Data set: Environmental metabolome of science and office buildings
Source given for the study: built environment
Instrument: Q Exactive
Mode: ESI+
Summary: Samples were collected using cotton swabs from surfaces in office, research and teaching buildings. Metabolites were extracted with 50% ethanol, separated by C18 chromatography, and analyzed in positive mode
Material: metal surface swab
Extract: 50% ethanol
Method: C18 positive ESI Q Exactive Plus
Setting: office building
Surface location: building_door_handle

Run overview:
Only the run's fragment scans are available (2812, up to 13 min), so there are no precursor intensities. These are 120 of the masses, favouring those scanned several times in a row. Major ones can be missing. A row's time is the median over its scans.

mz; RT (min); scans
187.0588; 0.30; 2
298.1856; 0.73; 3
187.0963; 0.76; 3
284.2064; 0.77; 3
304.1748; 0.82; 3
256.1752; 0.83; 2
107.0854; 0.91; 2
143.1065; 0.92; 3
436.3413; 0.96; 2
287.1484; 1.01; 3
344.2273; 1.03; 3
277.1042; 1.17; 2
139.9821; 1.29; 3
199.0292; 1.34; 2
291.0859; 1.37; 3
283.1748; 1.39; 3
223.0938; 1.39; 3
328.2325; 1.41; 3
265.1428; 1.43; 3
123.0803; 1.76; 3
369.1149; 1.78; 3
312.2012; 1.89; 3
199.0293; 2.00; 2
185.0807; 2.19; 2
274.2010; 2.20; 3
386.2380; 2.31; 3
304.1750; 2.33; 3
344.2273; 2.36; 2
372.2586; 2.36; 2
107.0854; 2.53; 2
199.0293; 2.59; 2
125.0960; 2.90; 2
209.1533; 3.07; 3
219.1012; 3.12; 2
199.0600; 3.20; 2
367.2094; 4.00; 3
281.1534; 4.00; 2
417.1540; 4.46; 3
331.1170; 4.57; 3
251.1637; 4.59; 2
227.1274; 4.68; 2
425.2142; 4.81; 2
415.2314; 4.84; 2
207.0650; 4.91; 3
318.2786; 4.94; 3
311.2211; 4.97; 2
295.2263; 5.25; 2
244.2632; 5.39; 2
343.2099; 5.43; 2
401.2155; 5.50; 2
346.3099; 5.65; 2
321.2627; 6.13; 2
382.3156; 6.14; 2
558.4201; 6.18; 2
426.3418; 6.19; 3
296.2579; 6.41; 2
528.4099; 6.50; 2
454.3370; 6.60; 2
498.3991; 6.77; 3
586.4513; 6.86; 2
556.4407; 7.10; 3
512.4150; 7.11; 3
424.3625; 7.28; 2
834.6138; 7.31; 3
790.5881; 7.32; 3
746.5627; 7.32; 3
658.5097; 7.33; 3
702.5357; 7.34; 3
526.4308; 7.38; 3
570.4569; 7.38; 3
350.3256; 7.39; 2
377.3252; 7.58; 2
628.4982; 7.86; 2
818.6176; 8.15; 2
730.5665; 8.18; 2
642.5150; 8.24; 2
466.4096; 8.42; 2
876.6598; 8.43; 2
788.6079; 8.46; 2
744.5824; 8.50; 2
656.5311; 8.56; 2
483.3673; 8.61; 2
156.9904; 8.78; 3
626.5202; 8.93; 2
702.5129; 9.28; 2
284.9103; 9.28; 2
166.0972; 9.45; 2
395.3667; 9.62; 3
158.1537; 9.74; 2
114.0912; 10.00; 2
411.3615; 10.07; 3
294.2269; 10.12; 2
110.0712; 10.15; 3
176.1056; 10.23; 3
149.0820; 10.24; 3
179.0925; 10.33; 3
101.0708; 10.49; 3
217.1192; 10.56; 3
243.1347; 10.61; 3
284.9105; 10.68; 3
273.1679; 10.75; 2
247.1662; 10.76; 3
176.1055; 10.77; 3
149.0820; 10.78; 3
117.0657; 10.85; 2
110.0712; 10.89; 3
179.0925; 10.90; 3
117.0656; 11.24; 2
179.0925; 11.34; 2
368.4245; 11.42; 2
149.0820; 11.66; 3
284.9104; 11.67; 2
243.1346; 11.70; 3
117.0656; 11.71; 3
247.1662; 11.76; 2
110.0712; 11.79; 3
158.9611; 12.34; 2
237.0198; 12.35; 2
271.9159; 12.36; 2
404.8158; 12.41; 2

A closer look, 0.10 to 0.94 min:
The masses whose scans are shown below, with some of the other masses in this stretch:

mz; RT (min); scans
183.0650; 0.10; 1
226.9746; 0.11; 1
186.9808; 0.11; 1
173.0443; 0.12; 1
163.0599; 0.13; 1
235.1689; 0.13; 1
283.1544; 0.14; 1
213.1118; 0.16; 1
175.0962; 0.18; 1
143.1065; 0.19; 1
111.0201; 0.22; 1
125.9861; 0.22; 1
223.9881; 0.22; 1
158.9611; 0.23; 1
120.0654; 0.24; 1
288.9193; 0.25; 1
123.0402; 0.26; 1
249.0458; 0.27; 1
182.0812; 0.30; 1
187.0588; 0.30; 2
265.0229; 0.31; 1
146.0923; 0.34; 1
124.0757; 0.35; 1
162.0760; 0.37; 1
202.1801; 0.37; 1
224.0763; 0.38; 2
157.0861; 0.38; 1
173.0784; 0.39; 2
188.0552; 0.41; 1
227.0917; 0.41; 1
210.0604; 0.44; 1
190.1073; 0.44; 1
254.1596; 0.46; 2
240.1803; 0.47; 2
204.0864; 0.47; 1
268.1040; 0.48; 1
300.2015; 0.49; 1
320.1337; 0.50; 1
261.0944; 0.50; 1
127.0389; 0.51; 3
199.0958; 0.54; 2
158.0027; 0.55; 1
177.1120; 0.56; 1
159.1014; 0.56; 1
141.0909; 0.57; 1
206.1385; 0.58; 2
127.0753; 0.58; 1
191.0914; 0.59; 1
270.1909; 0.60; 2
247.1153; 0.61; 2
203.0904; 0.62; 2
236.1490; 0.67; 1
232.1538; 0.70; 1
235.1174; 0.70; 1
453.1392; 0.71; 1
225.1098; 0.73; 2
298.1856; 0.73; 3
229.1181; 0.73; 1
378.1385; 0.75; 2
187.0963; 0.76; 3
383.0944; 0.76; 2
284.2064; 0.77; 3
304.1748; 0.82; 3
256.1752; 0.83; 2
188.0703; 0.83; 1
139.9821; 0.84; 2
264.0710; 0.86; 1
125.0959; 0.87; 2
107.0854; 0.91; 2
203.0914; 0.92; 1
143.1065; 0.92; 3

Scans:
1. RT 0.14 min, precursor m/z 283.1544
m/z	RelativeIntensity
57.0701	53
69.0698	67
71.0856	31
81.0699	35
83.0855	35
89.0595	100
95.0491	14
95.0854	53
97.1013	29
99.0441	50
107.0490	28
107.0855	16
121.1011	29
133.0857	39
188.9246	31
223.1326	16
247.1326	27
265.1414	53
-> Likely formula C15H22O5 ([M+H]+, ion C15H23O5+).
Peak assignments:
  247.1326 = C15H19O3+ loss of 2 H2O
  223.1326 = C13H19O3+ loss of C2H4O2
  133.0857 = C6H13O3+
  121.1011 = C9H13+
  107.0855 = C8H11+
  107.0490 = C7H7O+
  99.0441 = C5H7O2+
  97.1013 = C7H13+
  95.0854 = C7H11+
  95.0491 = C6H7O+
  89.0595 = C4H9O2+
  83.0855 = C6H11+
  81.0699 = C6H9+
  71.0856 = C5H11+
  69.0698 = C5H9+
  57.0701 = C4H9+

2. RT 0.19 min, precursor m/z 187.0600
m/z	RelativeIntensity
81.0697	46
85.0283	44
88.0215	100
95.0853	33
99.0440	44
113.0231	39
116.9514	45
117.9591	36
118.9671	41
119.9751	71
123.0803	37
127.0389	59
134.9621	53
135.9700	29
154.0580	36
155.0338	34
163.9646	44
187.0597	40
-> Ion formula C8H11O5+; adduct and structure open. A better scan would help confirm this.

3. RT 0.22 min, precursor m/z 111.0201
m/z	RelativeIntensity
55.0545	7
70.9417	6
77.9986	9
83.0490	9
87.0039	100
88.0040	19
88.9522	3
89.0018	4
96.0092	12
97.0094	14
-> Unknown.

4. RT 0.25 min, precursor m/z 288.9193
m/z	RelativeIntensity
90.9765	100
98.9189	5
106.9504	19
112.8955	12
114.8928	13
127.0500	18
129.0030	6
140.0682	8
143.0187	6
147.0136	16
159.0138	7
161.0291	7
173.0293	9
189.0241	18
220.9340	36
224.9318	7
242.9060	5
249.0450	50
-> Reads as inorganic or metal-containing ion. A better scan would help confirm this.

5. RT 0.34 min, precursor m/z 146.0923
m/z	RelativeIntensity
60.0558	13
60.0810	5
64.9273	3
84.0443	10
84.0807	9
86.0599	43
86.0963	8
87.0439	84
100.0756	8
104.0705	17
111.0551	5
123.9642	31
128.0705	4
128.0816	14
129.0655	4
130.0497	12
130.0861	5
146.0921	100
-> Tentatively 4-guanidinobutanoic acid, NC(N)=NCCCC(=O)O (C5H11N3O2, [M+H]+). Class: Carboxylic acids and derivatives.
Ranked candidates for C5H11N3O2 [M+H]+:
  57% 4-guanidinobutanoic acid, NC(N)=NCCCC(=O)O
  7% 4-(hydrazinylmethylideneamino)butanoic acid, NN=CNCCCC(=O)O
  36% something else
Peak assignments:
  146.0921 = C5H12N3O2+ (precursor)
  129.0655 = C5H9N2O2+ loss of NH3
  128.0816 = C5H10N3O+ loss of H2O
  111.0551 = C5H7N2O+ loss of H2O + NH3
  104.0705 = C4H10NO2+ loss of CH2N2
  87.0439 = C4H7O2+ loss of CH5N3
  86.0599 = C4H8NO+ loss of CH4N2O
  84.0443 = C4H6NO+ loss of CH6N2O
  60.0810 = C3H10N+ loss of C2H2N2O2

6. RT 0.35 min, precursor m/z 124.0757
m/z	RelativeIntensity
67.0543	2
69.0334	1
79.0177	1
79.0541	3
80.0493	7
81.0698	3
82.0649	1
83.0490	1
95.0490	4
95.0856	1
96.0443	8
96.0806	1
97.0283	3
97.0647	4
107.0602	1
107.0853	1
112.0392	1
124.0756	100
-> Ion formula C7H10NO+; adduct and structure open.
Peak assignments:
  124.0756 = C7H10NO+ (precursor)
  97.0647 = C6H9O+ loss of HCN
  96.0806 = C6H10N+ loss of CO
  96.0443 = C5H6NO+ loss of C2H4
  95.0490 = C6H7O+ loss of CH3N
  83.0490 = C5H7O+ loss of C2H3N
  82.0649 = C5H8N+ loss of C2H2O
  81.0698 = C6H9+ loss of HNCO
  80.0493 = C5H6N+ loss of C2H4O
  79.0541 = C6H7+ loss of CH3NO
  79.0177 = C5H3O+ loss of C2H7N
  69.0334 = C4H5O+ loss of C3H5N
  67.0543 = C5H7+ loss of C2H3NO

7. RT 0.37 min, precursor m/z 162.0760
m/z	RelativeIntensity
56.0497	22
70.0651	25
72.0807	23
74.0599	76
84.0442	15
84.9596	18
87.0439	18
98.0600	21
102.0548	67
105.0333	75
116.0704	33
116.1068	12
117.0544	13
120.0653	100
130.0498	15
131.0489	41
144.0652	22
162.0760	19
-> Likely formula C6H11NO4 ([M+H]+, ion C6H12NO4+). Class: Carboxylic acids and derivatives.
Peak assignments:
  162.0760 = C6H12NO4+ (precursor)
  144.0652 = C6H10NO3+ loss of H2O
  130.0498 = C5H8NO3+ loss of CH4O
  120.0653 = C4H10NO3+ loss of C2H2O
  117.0544 = C5H9O3+ loss of CH3NO
  116.0704 = C5H10NO2+ loss of CH2O2
  102.0548 = C4H8NO2+ loss of C2H4O2
  98.0600 = C5H8NO+ loss of CH2O2 + H2O
  87.0439 = C4H7O2+ loss of C2H5NO2
  84.0442 = C4H6NO+ loss of C2H6O3
  74.0599 = C3H8NO+ loss of C3H4O3
  72.0807 = C4H10N+ loss of C2H2O4
  70.0651 = C4H8N+ loss of C2H4O4
  56.0497 = C3H6N+

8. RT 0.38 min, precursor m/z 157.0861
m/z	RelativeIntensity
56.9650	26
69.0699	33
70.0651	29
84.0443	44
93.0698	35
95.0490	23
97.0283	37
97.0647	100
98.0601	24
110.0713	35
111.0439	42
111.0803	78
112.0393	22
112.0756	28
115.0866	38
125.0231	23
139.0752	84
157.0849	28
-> Mass differences fit H2O to 139.0752, CH2O2 to 111.0803, C2H6O to 111.0439, C2H4O2 to 97.0647. Fragments with one fitting formula: 139.0752 C8H11O2+, 115.0866 C5H11N2O+, 112.0756 C6H10NO+, 112.0393 C5H6NO2+, 111.0803 C7H11O+, 111.0439 C6H7O2+, 110.0713 C5H8N3+, 98.0601 C5H8NO+, 97.0647 C6H9O+, 97.0283 C5H5O2+, 95.0490 C6H7O+, 93.0698 C7H9+, 84.0443 C4H6NO+, 69.0699 C5H9+.

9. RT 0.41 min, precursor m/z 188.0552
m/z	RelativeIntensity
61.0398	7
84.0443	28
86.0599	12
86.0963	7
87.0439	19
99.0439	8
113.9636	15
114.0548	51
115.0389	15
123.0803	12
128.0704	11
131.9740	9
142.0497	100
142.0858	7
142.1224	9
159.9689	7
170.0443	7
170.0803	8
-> Ion formula C7H10NO5+; adduct and structure open. Class: Carboxylic acids and derivatives. A better scan would help confirm this.
Ranked candidates for C7H9NO5 [M+H]+:
  20% Macpca, O=C(O)CC(=O)NC1(C(=O)O)CC1
  80% something else
Peak assignments:
  170.0443 = C7H8NO4+ loss of H2O
  142.0497 = C6H8NO3+ loss of CH2O2
  115.0389 = C5H7O3+ loss of C2H3NO2
  114.0548 = C5H8NO2+ loss of C2H2O3
  99.0439 = C5H7O2+ loss of C2H3NO3
  87.0439 = C4H7O2+
  86.0599 = C4H8NO+
  84.0443 = C4H6NO+

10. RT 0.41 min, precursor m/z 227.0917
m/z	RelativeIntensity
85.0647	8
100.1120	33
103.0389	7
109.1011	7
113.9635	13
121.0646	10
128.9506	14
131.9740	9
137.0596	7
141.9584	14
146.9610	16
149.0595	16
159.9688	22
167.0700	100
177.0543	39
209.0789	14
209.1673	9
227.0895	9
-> Likely formula C11H14O5 ([M+H]+, ion C11H15O5+).
Peak assignments:
  227.0895 = C11H15O5+ (precursor)
  177.0543 = C10H9O3+
  167.0700 = C9H11O3+ loss of C2H4O2
  149.0595 = C9H9O2+ loss of C2H6O3
  137.0596 = C8H9O2+ loss of C3H6O3
  121.0646 = C8H9O+
  109.1011 = C8H13+
  103.0389 = C4H7O3+
  85.0647 = C5H9O+

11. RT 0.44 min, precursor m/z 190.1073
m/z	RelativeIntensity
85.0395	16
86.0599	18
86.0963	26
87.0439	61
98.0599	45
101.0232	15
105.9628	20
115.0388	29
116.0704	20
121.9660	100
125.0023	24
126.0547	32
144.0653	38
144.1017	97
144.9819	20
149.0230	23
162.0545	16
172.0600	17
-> Ion formula C8H16NO4+; adduct and structure open. Class: Carboxylic acids and derivatives.
Peak assignments:
  144.1017 = C7H14NO2+ loss of CH2O2
  144.0653 = C6H10NO3+ loss of C2H6O
  126.0547 = C6H8NO2+
  116.0704 = C5H10NO2+ loss of C3H6O2
  115.0388 = C5H7O3+ loss of C3H9NO
  101.0232 = C4H5O3+ loss of C4H11NO
  98.0599 = C5H8NO+ loss of C3H8O3
  87.0439 = C4H7O2+
  86.0963 = C5H12N+
  86.0599 = C4H8NO+

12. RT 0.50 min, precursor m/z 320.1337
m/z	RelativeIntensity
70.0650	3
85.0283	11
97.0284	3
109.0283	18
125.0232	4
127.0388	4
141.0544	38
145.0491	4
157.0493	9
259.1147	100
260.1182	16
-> Likely formula C13H18O8 ([M+NH4]+, ion C13H22NO8+). Much of the strong signal is not assigned to this ion.

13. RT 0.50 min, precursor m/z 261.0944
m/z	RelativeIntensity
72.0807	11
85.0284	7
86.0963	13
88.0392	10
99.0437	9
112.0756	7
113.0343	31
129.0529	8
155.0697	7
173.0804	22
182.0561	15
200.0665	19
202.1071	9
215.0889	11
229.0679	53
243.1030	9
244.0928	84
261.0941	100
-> Mass differences fit CH4O to 229.0679, CH2O2 to 215.0889. Fragments with one fitting formula: 155.0697 C8H11O3+, 113.0343 C4H5N2O2+, 112.0756 C6H10NO+, 99.0437 C5H7O2+, 88.0392 C3H6NO2+, 86.0963 C5H12N+, 85.0284 C4H5O2+, 72.0807 C4H10N+.

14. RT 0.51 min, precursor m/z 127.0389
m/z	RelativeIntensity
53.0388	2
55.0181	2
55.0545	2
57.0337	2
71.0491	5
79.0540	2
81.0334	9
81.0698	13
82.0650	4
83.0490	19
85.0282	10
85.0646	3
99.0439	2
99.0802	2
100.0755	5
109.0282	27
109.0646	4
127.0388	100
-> Ion formula C6H7O3+; adduct and structure open.
Peak assignments:
  127.0388 = C6H7O3+ (precursor)
  109.0282 = C6H5O2+ loss of H2O
  99.0439 = C5H7O2+ loss of CO
  85.0282 = C4H5O2+ loss of C2H2O
  83.0490 = C5H7O+ loss of CO2
  81.0334 = C5H5O+ loss of CH2O2
  71.0491 = C4H7O+ loss of C2O2
  57.0337 = C3H5O+ loss of C3H2O2
  55.0545 = C4H7+ loss of C2O3
  55.0181 = C3H3O+ loss of C3H4O2
  53.0388 = C4H5+ loss of C2H2O3

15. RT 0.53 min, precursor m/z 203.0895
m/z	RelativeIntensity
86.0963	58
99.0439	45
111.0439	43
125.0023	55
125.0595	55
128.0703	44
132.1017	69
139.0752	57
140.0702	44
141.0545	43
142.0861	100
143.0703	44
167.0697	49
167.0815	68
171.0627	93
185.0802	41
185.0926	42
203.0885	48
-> Mass differences fit CH4O to 171.0627. Fragments with one fitting formula: 143.0703 C7H11O3+, 141.0545 C7H9O3+, 140.0702 C7H10NO2+, 139.0752 C8H11O2+, 128.0703 C6H10NO2+, 125.0595 C7H9O2+, 111.0439 C6H7O2+, 99.0439 C5H7O2+.

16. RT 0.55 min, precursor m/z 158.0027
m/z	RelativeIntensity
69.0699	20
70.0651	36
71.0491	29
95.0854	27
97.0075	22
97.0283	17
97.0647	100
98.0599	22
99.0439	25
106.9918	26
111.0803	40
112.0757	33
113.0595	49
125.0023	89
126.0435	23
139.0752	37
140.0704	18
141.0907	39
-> Fragments with one fitting formula: 97.0283 C5H5O2+.

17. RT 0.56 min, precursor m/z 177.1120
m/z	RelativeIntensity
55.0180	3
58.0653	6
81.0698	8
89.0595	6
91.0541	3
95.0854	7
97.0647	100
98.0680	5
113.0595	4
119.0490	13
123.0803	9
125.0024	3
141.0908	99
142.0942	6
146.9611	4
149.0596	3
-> Likely formula C8H16O4 ([M+H]+, ion C8H17O4+).
Ranked candidates for C8H16O4 [M+H]+:
  18% CC(O)C1(O)CCC(O)OC1C (in silico)
  4% 2,3-Dihydropyrenophorolic acid, CC(O)CCC(O)CCC(=O)O
  78% something else
Peak assignments:
  141.0908 = C8H13O2+ loss of 2 H2O
  123.0803 = C8H11O+ loss of 3 H2O
  97.0647 = C6H9O+
  95.0854 = C7H11+
  89.0595 = C4H9O2+ loss of C4H8O2
  81.0698 = C6H9+

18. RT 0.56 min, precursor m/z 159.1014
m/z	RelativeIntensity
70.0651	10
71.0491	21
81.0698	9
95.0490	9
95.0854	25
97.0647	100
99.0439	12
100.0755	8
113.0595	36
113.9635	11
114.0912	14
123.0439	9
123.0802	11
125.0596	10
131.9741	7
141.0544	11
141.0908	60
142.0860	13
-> Elutes with scan 17, and together they fit one molecule, C8H16O4, as [M+H]+ there and [M+H-H2O]+ here. The ion is then C8H15O3+.
Ranked candidates for C8H14O3 [M+H]+:
  10% 7-keto-n-caprylic acid, CC(=O)CCCCCC(=O)O
  6% 3-(oxan-3-yl)propanoic acid, O=C(O)CCC1CCCOC1
  4% 2-(2,5-dimethyloxolan-3-yl)acetic acid, CC1CC(CC(=O)O)C(C)O1
  80% something else
Peak assignments:
  141.0908 = C8H13O2+ loss of H2O
  125.0596 = C7H9O2+
  123.0802 = C8H11O+ loss of 2 H2O
  113.0595 = C6H9O2+ loss of C2H6O
  99.0439 = C5H7O2+ loss of C3H8O
  97.0647 = C6H9O+ loss of C2H6O2
  95.0854 = C7H11+ loss of CH2O2 + H2O
  95.0490 = C6H7O+
  81.0698 = C6H9+ loss of C2H6O3
  71.0491 = C4H7O+ loss of C4H8O2

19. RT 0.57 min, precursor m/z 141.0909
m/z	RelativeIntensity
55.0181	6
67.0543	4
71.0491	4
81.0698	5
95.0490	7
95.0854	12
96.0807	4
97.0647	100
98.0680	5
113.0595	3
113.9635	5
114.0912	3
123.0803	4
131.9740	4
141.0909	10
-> Elutes with scan 17, and together they fit one molecule, C8H16O4, as [M+H]+ there and [M+H-2H2O]+ here. The ion is then C8H13O2+.
Peak assignments:
  141.0909 = C8H13O2+ (precursor)
  123.0803 = C8H11O+ loss of H2O
  97.0647 = C6H9O+ loss of C2H4O
  95.0854 = C7H11+ loss of CH2O2
  95.0490 = C6H7O+ loss of C2H6O
  81.0698 = C6H9+ loss of C2H4O2
  55.0181 = C3H3O+ loss of C5H10O

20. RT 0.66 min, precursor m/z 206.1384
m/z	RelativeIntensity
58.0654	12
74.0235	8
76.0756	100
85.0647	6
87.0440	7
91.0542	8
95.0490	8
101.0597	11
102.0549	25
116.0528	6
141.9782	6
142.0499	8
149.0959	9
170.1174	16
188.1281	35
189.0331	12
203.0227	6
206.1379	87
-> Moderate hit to Dexpanthenol, CC(C)(CO)C(O)C(=O)NCCCO; C9H19NO4 as [M+H]+. The formula is firmer than the structure. Class: Lipids and lipid-like molecules / Fatty Acyls.
Peak assignments:
  206.1379 = C9H20NO4+ (precursor)
  188.1281 = C9H18NO3+ loss of H2O
  170.1174 = C9H16NO2+ loss of 2 H2O
  102.0549 = C4H8NO2+
  95.0490 = C6H7O+
  85.0647 = C5H9O+
  76.0756 = C3H10NO+
  74.0235 = C2H4NO2+
  58.0654 = C3H8N+

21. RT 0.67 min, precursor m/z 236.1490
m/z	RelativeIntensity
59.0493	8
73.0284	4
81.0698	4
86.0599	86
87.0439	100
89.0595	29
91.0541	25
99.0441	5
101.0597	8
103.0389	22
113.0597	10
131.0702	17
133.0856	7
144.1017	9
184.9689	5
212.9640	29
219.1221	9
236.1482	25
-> Ion formula C10H22NO5+; adduct and structure open.
Peak assignments:
  236.1482 = C10H22NO5+ (precursor)
  219.1221 = C10H19O5+ loss of NH3
  144.1017 = C7H14NO2+ loss of C3H8O3
  133.0856 = C6H13O3+
  131.0702 = C6H11O3+
  113.0597 = C6H9O2+
  103.0389 = C4H7O3+
  101.0597 = C5H9O2+
  99.0441 = C5H7O2+
  91.0541 = C7H7+
  89.0595 = C4H9O2+
  87.0439 = C4H7O2+
  86.0599 = C4H8NO+
  81.0698 = C6H9+
  73.0284 = C3H5O2+
  59.0493 = C3H7O+

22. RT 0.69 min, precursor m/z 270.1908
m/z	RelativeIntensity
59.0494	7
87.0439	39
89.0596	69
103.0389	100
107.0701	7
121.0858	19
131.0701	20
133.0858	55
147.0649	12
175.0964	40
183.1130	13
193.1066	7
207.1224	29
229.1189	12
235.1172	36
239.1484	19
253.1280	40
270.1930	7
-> Tentative composition C11H28NO6+. Another ion of the same compound would help confirm this.
Peak assignments:
  270.1930 = C11H28NO6+ (precursor)
  239.1484 = C10H23O6+ loss of CH5N
  207.1224 = C9H19O5+
  193.1066 = C8H17O5+
  175.0964 = C8H15O4+
  147.0649 = C6H11O4+
  133.0858 = C6H13O3+
  131.0701 = C6H11O3+
  121.0858 = C5H13O3+
  107.0701 = C4H11O3+
  103.0389 = C4H7O3+
  89.0596 = C4H9O2+
  87.0439 = C4H7O2+
  59.0494 = C3H7O+

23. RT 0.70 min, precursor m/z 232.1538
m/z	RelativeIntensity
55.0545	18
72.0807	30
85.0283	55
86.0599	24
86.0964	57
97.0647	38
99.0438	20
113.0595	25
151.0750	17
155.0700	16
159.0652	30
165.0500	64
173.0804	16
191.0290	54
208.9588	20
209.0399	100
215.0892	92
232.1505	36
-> [M+H]+ of CAR 4:0, C11H21NO4 (rule-based lipid annotation). The spectrum gives chain length, not branching or attachment site.
Peak assignments:
  173.0804 = C8H13O4+ loss of C3H9N
  159.0652 = C7H11O4+ loss of C4H11N
  155.0700 = C8H11O3+
  151.0750 = C9H11O2+
  113.0595 = C6H9O2+
  99.0438 = C5H7O2+
  97.0647 = C6H9O+
  86.0964 = C5H12N+
  86.0599 = C4H8NO+
  85.0283 = C4H5O2+
  72.0807 = C4H10N+
  55.0545 = C4H7+

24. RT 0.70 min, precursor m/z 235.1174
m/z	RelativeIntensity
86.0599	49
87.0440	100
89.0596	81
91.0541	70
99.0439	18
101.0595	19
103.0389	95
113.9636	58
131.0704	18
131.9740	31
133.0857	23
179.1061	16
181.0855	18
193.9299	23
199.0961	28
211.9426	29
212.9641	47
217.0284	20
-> Tentative composition C10H19O6+.
Ranked candidates for C10H18O6 [M+H]+:
  10% O=C1COCCOCCOCCOCCO1 (in silico)
  90% something else
Peak assignments:
  199.0961 = C10H15O4+ loss of 2 H2O
  181.0855 = C10H13O3+ loss of 3 H2O
  133.0857 = C6H13O3+
  131.0704 = C6H11O3+
  103.0389 = C4H7O3+
  101.0595 = C5H9O2+
  99.0439 = C5H7O2+
  91.0541 = C7H7+
  89.0596 = C4H9O2+
  87.0440 = C4H7O2+

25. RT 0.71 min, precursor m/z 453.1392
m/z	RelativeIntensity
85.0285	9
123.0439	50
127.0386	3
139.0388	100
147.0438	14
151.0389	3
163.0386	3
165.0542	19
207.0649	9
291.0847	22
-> Likely formula C21H24O11 ([M+H]+, ion C21H25O11+). Class: Flavonoids.
Ranked candidates for C21H24O11 [M+H]+:
  50% Catechin 7-O-glucopyranoside, OCC1OC(Oc2cc(O)c3c(c2)OC(c2ccc(O)c(O)c2)C(O)C3)C(O)C(O)C1O
  17% Catechin-5-O-glucoside, OCC1OC(Oc2cc(O)cc3c2CC(O)C(c2ccc(O)c(O)c2)O3)C(O)C(O)C1O
  7% Catechin 4'-O-glucopyranoside, OCC1OC(Oc2ccc(C3Oc4cc(O)cc(O)c4CC3O)cc2O)C(O)C(O)C1O
  5% Catechin 3'-glucoside, OCC1OC(Oc2cc(C3Oc4cc(O)cc(O)c4CC3O)ccc2O)C(O)C(O)C1O
  21% something else
Peak assignments:
  207.0649 = C11H11O4+
  165.0542 = C9H9O3+
  147.0438 = C9H7O2+
  139.0388 = C7H7O3+
  123.0439 = C7H7O2+
  85.0285 = C4H5O2+

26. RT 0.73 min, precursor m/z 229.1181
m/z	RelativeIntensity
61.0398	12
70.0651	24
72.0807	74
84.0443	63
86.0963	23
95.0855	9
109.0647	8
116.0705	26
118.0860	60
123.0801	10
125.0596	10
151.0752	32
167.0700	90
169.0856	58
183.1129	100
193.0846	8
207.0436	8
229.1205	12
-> Likely formula C10H16N2O4 ([M+H]+, ion C10H17N2O4+). Class: Carboxylic acids and derivatives.
Peak assignments:
  229.1205 = C10H17N2O4+ (precursor)
  183.1129 = C9H15N2O2+ loss of CH2O2
  169.0856 = C9H13O3+ loss of CH4N2O
  167.0700 = C9H11O3+ loss of CH6N2O
  151.0752 = C9H11O2+ loss of CH6N2O2
  125.0596 = C7H9O2+
  123.0801 = C8H11O+
  118.0860 = C5H12NO2+
  116.0705 = C5H10NO2+
  109.0647 = C7H9O+
  95.0855 = C7H11+
  86.0963 = C5H12N+
  84.0443 = C4H6NO+
  72.0807 = C4H10N+
  70.0651 = C4H8N+

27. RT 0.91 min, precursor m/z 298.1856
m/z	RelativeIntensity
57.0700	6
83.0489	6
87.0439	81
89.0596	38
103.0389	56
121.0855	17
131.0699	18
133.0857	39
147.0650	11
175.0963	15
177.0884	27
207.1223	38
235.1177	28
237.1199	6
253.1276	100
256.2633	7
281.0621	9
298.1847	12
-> Likely formula C12H24O7 ([M+NH4]+, ion C12H28NO7+). Class: Carboxylic acids and derivatives.
Ranked candidates for C12H24O7 [M+NH4]+:
  48% CCOC(=O)COCCOCCOCCOCCO
  52% something else
Peak assignments:
  298.1847 = C12H28NO7+ (precursor)
  253.1276 = C10H21O7+ loss of C2H7N
  235.1177 = C10H19O6+
  207.1223 = C9H19O5+ loss of C3H9NO2
  147.0650 = C6H11O4+
  133.0857 = C6H13O3+
  131.0699 = C6H11O3+
  121.0855 = C5H13O3+
  103.0389 = C4H7O3+
  89.0596 = C4H9O2+
  87.0439 = C4H7O2+
  83.0489 = C5H7O+
  57.0700 = C4H9+

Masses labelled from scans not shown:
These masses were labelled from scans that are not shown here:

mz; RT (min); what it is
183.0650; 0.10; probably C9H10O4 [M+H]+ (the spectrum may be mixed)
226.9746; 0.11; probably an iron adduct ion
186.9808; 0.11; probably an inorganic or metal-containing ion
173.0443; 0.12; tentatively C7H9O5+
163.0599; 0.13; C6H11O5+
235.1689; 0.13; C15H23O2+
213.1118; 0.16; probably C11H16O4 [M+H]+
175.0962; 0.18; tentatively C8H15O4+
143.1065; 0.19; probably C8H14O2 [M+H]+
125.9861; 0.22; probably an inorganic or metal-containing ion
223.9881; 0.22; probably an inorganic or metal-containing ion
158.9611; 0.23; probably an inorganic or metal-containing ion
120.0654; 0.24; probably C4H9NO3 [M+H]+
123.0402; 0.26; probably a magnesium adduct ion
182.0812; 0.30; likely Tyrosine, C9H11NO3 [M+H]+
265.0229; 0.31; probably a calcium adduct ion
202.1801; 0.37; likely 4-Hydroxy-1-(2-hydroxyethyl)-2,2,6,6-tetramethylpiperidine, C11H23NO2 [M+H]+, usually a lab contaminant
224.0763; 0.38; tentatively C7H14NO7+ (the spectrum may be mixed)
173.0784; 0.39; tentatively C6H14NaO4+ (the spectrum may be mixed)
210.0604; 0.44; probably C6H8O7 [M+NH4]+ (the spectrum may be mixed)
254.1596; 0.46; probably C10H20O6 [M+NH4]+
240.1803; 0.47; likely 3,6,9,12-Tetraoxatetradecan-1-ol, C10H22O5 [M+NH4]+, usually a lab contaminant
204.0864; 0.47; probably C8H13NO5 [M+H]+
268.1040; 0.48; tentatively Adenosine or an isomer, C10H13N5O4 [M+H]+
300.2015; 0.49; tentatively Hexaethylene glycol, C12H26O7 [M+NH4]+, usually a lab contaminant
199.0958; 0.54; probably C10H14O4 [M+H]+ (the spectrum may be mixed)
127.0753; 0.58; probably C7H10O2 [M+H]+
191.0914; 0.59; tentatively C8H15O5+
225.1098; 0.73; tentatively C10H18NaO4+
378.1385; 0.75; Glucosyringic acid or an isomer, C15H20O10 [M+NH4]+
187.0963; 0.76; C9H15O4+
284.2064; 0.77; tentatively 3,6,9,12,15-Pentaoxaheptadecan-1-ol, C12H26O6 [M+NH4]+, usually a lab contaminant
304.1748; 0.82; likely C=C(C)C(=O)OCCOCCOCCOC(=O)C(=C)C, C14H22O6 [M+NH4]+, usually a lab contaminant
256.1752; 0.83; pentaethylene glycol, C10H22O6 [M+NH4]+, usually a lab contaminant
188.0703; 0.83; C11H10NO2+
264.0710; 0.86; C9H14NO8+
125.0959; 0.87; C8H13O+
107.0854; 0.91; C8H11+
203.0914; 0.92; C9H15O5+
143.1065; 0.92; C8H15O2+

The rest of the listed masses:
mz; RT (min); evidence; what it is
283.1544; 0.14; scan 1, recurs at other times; probably C15H22O5 [M+H]+ (perhaps background, or a peak's tail)
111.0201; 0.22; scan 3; unlabelled
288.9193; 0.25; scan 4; probably an inorganic or metal-containing ion
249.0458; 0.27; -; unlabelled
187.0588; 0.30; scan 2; probably C8H11O5+
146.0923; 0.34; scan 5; tentatively 4-guanidinobutanoic acid, C5H11N3O2 [M+H]+
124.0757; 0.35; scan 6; C7H10NO+
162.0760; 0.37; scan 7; probably C6H11NO4 [M+H]+
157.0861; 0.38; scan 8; unlabelled
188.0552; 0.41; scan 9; probably C7H10NO5+
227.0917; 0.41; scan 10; probably C11H14O5 [M+H]+
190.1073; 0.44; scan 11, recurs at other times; C8H16NO4+ (perhaps background, or a peak's tail)
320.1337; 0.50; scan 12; probably C13H18O8 [M+NH4]+ (the spectrum may be mixed)
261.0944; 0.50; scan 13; unlabelled
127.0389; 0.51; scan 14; C6H7O3+
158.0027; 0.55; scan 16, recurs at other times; unlabelled (perhaps background, or a peak's tail)
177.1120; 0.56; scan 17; probably C8H16O4 [M+H]+
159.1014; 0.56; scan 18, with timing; probably [M+H-H2O]+ of the molecule that gives 177.1120 (C8H16O4)
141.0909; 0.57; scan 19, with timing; probably [M+H-2H2O]+ of the molecule that gives 177.1120 (C8H16O4)
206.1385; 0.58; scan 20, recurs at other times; tentatively Dexpanthenol or an isomer, C9H19NO4 [M+H]+ (perhaps background, or a peak's tail)
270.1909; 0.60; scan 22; tentatively C11H28NO6+
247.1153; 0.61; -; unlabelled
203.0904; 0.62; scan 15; unlabelled
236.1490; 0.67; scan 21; C10H22NO5+
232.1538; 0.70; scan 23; CAR 4:0, C11H21NO4 [M+H]+
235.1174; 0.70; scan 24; tentatively C10H19O6+
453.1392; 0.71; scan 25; probably C21H24O11 [M+H]+
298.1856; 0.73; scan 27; probably C12H24O7 [M+NH4]+
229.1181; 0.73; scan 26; probably C10H16N2O4 [M+H]+
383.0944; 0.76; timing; probably [M+Na]+ of the molecule that gives 378.1385 (Glucosyringic acid or an isomer)
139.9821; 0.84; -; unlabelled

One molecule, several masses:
- At 0.56 min, 3 masses probably come from one molecule, C8H16O4: 177.1120 [M+H]+, 159.1014 [M+H-H2O]+ and 141.0909 [M+H-2H2O]+.
- At 0.75 min, 2 masses probably come from one molecule, Glucosyringic acid or an isomer (C15H20O10): 378.1385 [M+NH4]+ and 383.0944 [M+Na]+.